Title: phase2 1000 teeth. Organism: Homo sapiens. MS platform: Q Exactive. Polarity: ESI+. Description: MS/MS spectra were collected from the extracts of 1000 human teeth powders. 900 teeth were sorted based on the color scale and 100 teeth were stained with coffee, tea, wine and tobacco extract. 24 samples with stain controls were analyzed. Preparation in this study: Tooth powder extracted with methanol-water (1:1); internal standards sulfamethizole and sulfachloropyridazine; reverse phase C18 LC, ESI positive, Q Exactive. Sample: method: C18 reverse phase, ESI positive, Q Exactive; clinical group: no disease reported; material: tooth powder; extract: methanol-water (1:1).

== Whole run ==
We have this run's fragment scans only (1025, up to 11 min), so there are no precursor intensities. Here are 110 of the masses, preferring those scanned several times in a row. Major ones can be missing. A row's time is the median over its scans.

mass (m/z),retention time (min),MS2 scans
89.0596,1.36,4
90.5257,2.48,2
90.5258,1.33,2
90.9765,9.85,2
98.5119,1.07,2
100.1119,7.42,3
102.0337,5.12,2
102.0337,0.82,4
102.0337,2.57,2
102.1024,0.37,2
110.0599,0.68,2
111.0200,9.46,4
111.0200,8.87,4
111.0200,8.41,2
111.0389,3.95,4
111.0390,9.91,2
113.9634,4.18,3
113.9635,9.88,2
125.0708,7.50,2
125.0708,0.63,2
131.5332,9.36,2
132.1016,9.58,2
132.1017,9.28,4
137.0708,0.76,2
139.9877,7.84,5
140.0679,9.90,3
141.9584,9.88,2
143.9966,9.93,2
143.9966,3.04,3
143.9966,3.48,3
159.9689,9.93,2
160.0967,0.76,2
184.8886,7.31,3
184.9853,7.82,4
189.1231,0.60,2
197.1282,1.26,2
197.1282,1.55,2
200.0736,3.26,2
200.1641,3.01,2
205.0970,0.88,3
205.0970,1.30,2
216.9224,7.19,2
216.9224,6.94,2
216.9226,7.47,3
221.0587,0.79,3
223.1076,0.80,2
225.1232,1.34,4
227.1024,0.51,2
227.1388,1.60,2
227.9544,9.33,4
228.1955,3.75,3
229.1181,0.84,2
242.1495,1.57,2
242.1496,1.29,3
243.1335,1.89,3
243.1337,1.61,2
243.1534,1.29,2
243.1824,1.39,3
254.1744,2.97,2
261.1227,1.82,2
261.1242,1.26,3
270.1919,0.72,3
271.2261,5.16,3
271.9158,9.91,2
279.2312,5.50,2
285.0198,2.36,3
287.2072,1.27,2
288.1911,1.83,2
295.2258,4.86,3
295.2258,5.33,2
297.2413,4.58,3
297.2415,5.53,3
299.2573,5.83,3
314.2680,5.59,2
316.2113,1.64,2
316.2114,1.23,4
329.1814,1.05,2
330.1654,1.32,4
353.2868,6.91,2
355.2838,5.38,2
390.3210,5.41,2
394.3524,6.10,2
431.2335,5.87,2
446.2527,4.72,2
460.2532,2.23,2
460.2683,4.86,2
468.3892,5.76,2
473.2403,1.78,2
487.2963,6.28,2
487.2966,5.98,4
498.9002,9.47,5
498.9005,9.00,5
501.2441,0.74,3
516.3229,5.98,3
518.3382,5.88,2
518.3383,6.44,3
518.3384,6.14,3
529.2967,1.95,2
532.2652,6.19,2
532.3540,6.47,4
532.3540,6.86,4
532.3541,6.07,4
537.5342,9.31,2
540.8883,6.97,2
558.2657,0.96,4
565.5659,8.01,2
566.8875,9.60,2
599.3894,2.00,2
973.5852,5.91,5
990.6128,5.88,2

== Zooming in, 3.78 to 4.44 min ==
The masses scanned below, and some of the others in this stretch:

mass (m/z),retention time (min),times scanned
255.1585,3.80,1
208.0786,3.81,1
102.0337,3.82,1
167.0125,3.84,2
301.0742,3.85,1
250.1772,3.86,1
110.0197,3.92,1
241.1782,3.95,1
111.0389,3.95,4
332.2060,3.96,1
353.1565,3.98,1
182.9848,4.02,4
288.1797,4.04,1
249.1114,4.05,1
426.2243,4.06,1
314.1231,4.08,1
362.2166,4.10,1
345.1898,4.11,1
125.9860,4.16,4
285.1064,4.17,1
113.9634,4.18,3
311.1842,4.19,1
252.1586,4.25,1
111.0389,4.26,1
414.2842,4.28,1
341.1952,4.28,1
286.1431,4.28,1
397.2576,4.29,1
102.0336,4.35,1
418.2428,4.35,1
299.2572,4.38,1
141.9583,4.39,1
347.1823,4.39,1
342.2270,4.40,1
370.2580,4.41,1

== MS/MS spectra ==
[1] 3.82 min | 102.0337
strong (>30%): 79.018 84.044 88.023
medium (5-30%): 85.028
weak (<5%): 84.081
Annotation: Best ion formula, uncertain: C7H4N+. This ion alone may not settle the call. Much of the strong signal is not assigned to this ion.

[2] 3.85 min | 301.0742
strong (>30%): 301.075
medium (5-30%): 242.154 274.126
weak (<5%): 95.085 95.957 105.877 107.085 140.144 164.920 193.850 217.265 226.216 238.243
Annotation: Best ion formula, uncertain: C18H15NaOP+. This ion alone may not settle the call.

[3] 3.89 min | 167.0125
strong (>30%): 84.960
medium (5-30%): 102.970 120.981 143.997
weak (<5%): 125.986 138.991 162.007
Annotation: Reads as inorganic or metal-containing ion.

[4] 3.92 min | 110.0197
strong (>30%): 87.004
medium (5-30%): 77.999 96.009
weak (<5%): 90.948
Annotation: Reads as inorganic or metal-containing ion.

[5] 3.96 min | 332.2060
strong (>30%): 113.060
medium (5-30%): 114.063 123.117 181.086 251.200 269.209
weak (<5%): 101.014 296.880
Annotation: Best ion formula, uncertain: C16H30NO6+.
Assigned peaks:
  m/z 181.086 C10H13O3+
  m/z 123.117 C9H15+
  m/z 113.060 C6H9O2+

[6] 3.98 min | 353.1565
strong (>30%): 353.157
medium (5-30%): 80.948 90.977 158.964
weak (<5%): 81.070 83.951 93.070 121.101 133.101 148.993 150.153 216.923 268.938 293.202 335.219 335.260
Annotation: Best ion formula, uncertain: C16H26NaO7+. This ion alone may not settle the call.

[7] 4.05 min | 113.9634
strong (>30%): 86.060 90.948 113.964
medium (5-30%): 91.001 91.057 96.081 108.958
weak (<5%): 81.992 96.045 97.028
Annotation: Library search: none. No confident formula.

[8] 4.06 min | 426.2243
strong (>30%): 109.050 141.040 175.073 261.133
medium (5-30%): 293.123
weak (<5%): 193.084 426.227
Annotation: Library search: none. Tentative formulas, best first: C23H33NNaO5+, score 0.13.

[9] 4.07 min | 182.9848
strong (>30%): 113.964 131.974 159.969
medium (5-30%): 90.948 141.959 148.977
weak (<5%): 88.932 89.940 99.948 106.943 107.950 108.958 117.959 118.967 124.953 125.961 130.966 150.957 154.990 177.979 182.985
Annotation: Reads as iron adduct ion (FeC5H7N2O2+).

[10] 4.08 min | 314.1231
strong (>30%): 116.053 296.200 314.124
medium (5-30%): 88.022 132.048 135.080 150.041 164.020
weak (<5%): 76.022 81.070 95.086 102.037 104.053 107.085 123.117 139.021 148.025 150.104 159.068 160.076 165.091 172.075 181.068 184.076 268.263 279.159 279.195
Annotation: Best ion formula, uncertain: C14H20NO7+. This spectrum alone may not be enough to confirm it.

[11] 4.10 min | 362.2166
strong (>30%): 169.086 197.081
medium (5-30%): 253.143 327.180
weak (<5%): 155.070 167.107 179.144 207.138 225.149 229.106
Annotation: Ion C17H32NO7+, likely [M+NH4]+ of C17H28O7; structure open.
Assigned peaks:
  m/z 327.180 C17H27O6+ (H2O + NH3 lost)
  m/z 253.143 C14H21O4+
  m/z 197.081 C10H13O4+
  m/z 179.144 C12H19O+
  m/z 169.086 C9H13O3+
  m/z 167.107 C10H15O2+

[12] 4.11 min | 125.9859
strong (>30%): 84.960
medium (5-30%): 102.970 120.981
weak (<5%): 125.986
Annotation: Reads as calcium adduct ion (CaC3H4NO2+).

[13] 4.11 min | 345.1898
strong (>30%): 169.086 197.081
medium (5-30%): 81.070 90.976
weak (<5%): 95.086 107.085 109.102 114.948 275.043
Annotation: Comes out with scan 11, and the two masses fit one molecule, C17H28O7, as [M+NH4]+ there and [M+H]+ here. The ion is then C17H29O7+.
Assigned peaks:
  m/z 197.081 C10H13O4+
  m/z 169.086 C9H13O3+
  m/z 109.102 C8H13+
  m/z 81.070 C6H9+

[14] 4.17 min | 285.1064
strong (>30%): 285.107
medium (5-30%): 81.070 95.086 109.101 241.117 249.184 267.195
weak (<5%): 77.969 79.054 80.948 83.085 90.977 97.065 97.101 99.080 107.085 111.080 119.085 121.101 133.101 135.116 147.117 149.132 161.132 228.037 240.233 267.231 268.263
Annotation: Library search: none. No confident formula. Losses from the precursor: CO2 to 241.117. By mass alone: 133.101 C10H13+, 119.085 C9H11+, 107.085 C8H11+, 99.080 C6H11O+, 97.101 C7H13+, 95.086 C7H11+, 83.085 C6H11+, 81.070 C6H9+, 79.054 C6H7+.

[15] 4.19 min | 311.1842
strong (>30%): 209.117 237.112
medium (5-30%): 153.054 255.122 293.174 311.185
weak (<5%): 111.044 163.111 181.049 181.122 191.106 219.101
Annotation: Ion C17H27O5+, likely [M+H]+ of C17H26O5; structure open.
Assigned peaks:
  m/z 311.185 C17H27O5+ (precursor)
  m/z 293.174 C17H25O4+ (H2O lost)
  m/z 255.122 C13H19O5+ (C4H8 lost)
  m/z 237.112 C13H17O4+ (C4H10O lost)
  m/z 209.117 C12H17O3+
  m/z 191.106 C12H15O2+
  m/z 181.049 C9H9O4+
  m/z 153.054 C8H9O3+

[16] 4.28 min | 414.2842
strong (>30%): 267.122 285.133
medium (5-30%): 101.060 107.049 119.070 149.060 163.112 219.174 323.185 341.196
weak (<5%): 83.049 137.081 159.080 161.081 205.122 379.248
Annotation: The ion is C22H40NO6+. Much of the strong signal is not assigned to this ion.

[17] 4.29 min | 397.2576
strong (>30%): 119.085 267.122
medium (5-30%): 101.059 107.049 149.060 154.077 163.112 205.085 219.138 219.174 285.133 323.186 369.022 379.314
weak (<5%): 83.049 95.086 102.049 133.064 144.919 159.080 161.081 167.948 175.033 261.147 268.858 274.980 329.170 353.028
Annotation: Tentatively CC(C)(C)c1cc(CCC(=O)OCC(CO)(CO)CO)cc(C(C)(C)C)c1O (C22H36O6, [M+H]+).
Assigned peaks:
  m/z 323.186 C18H27O5+ (C4H10O lost)
  m/z 285.133 C14H21O6+
  m/z 267.122 C14H19O5+
  m/z 219.174 C15H23O+
  m/z 219.138 C14H19O2+
  m/z 205.085 C12H13O3+
  m/z 163.112 C11H15O+
  m/z 149.060 C9H9O2+
  m/z 119.085 C9H11+
  m/z 107.049 C7H7O+
  m/z 101.059 C5H9O2+
Ranked candidates for C22H36O6 [M+H]+:
  CC(C)(C)c1cc(CCC(=O)OCC(CO)(CO)CO)cc(C(C)(C)C)c1O, p=0.64
  CC(C)(C)c1cc(CCC(=O)C(O)C(CO)(CO)CO)cc(C(C)(C)C)c1O, p=0.03
  none of these, p=0.33

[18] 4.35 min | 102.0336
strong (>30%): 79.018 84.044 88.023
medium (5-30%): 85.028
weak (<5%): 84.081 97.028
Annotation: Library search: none. No confident formula.

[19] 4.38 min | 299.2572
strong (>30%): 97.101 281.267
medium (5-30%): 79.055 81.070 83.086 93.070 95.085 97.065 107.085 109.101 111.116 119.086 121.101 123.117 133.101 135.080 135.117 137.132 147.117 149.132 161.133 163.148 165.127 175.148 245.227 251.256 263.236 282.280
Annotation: Best ion formula, uncertain: C18H35O3+.
Assigned peaks:
  m/z 263.236 C18H31O+ (2 H2O lost)
  m/z 245.227 C18H29+ (3 H2O lost)
  m/z 163.148 C12H19+
  m/z 161.133 C12H17+
  m/z 149.132 C11H17+
  m/z 147.117 C11H15+
  m/z 137.132 C10H17+
  m/z 135.117 C10H15+
  m/z 135.080 C9H11O+
  m/z 133.101 C10H13+
  m/z 123.117 C9H15+
  m/z 121.101 C9H13+
  m/z 119.086 C9H11+
  m/z 111.116 C8H15+
  m/z 109.101 C8H13+
  m/z 107.085 C8H11+
  m/z 97.101 C7H13+
  m/z 97.065 C6H9O+
  m/z 95.085 C7H11+
  m/z 93.070 C7H9+
  m/z 83.086 C6H11+
  m/z 81.070 C6H9+
  m/z 79.055 C6H7+

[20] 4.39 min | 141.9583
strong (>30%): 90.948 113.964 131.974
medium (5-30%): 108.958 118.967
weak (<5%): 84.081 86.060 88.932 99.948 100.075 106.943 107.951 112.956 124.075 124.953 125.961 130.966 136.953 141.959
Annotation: Reads as inorganic or metal-containing ion.

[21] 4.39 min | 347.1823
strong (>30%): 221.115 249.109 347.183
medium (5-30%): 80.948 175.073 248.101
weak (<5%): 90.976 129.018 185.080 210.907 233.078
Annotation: Best ion formula, uncertain: C18H28NaO5+.
Assigned peaks:
  m/z 347.183 C18H28NaO5+ (precursor)
  m/z 249.109 C12H18NaO4+ (C6H10O lost)
  m/z 248.101 C12H17NaO4+•
  m/z 233.078 C11H14NaO4+
  m/z 221.115 C11H18NaO3+
  m/z 175.073 C9H12NaO2+

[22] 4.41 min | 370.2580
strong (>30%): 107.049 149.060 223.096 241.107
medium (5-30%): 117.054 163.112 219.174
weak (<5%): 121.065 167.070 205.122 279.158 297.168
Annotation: The ion is C20H36NO5+.
Assigned peaks:
  m/z 241.107 C12H17O5+
  m/z 219.174 C15H23O+
  m/z 163.112 C11H15O+
  m/z 149.060 C9H9O2+
  m/z 117.054 C5H9O3+
  m/z 107.049 C7H7O+

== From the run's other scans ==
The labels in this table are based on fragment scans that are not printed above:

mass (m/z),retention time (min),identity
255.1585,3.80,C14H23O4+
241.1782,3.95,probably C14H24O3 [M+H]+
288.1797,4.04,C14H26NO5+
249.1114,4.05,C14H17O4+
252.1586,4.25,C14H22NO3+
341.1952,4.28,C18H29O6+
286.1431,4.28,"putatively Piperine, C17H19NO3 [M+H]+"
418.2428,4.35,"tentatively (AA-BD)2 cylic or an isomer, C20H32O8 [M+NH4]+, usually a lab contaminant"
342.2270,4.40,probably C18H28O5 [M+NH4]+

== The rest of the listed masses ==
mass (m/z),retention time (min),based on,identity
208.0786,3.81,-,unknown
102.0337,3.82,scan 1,tentatively C7H4N+ (the spectrum may be mixed)
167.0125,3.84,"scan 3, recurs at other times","probably an inorganic or metal-containing ion (perhaps background, or a peak's tail)"
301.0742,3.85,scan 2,tentatively C18H15NaOP+
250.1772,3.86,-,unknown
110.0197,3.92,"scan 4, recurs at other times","probably an inorganic or metal-containing ion (perhaps background, or a peak's tail)"
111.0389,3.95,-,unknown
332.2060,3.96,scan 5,tentatively C16H30NO6+
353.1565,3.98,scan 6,tentatively C16H26NaO7+
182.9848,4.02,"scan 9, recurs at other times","probably an iron adduct ion (perhaps background, or a peak's tail)"
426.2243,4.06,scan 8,unknown
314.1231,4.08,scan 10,tentatively C14H20NO7+
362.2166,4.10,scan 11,probably C17H28O7 [M+NH4]+
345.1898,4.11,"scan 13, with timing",probably [M+H]+ of the molecule that gives 362.2166 (C17H28O7)
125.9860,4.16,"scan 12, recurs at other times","probably a calcium adduct ion (perhaps background, or a peak's tail)"
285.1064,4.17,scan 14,unknown
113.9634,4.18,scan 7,unknown
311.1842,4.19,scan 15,probably C17H26O5 [M+H]+
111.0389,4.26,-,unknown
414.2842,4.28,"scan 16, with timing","probably [M+NH4]+ of the molecule that gives 397.2576 (C22H36O6), usually a lab contaminant"
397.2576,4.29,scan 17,"tentatively CC(C)(C)c1cc(CCC(=O)OCC(CO)(CO)CO)cc(C(C)(C)C)c1O, C22H36O6 [M+H]+, usually a lab contaminant"
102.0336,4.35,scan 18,unknown
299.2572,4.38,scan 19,tentatively C18H35O3+
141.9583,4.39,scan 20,probably an inorganic or metal-containing ion
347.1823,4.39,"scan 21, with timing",probably [M+Na]+ of the molecule that gives 342.2270 (C18H28O5)
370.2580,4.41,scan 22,C20H36NO5+

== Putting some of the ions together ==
- At 4.10 min, 2 masses probably come from one molecule, C17H28O7: 362.2166 [M+NH4]+ and 345.1898 [M+H]+.
- At 4.29 min, 2 masses probably come from one molecule, tentatively CC(C)(C)c1cc(CCC(=O)OCC(CO)(CO)CO)cc(C(C)(C)C)c1O (C22H36O6), usually a lab contaminant: 397.2576 [M+H]+ and 414.2842 [M+NH4]+.
- At 4.40 min, 2 masses probably come from one molecule, C18H28O5: 342.2270 [M+NH4]+ and 347.1823 [M+Na]+.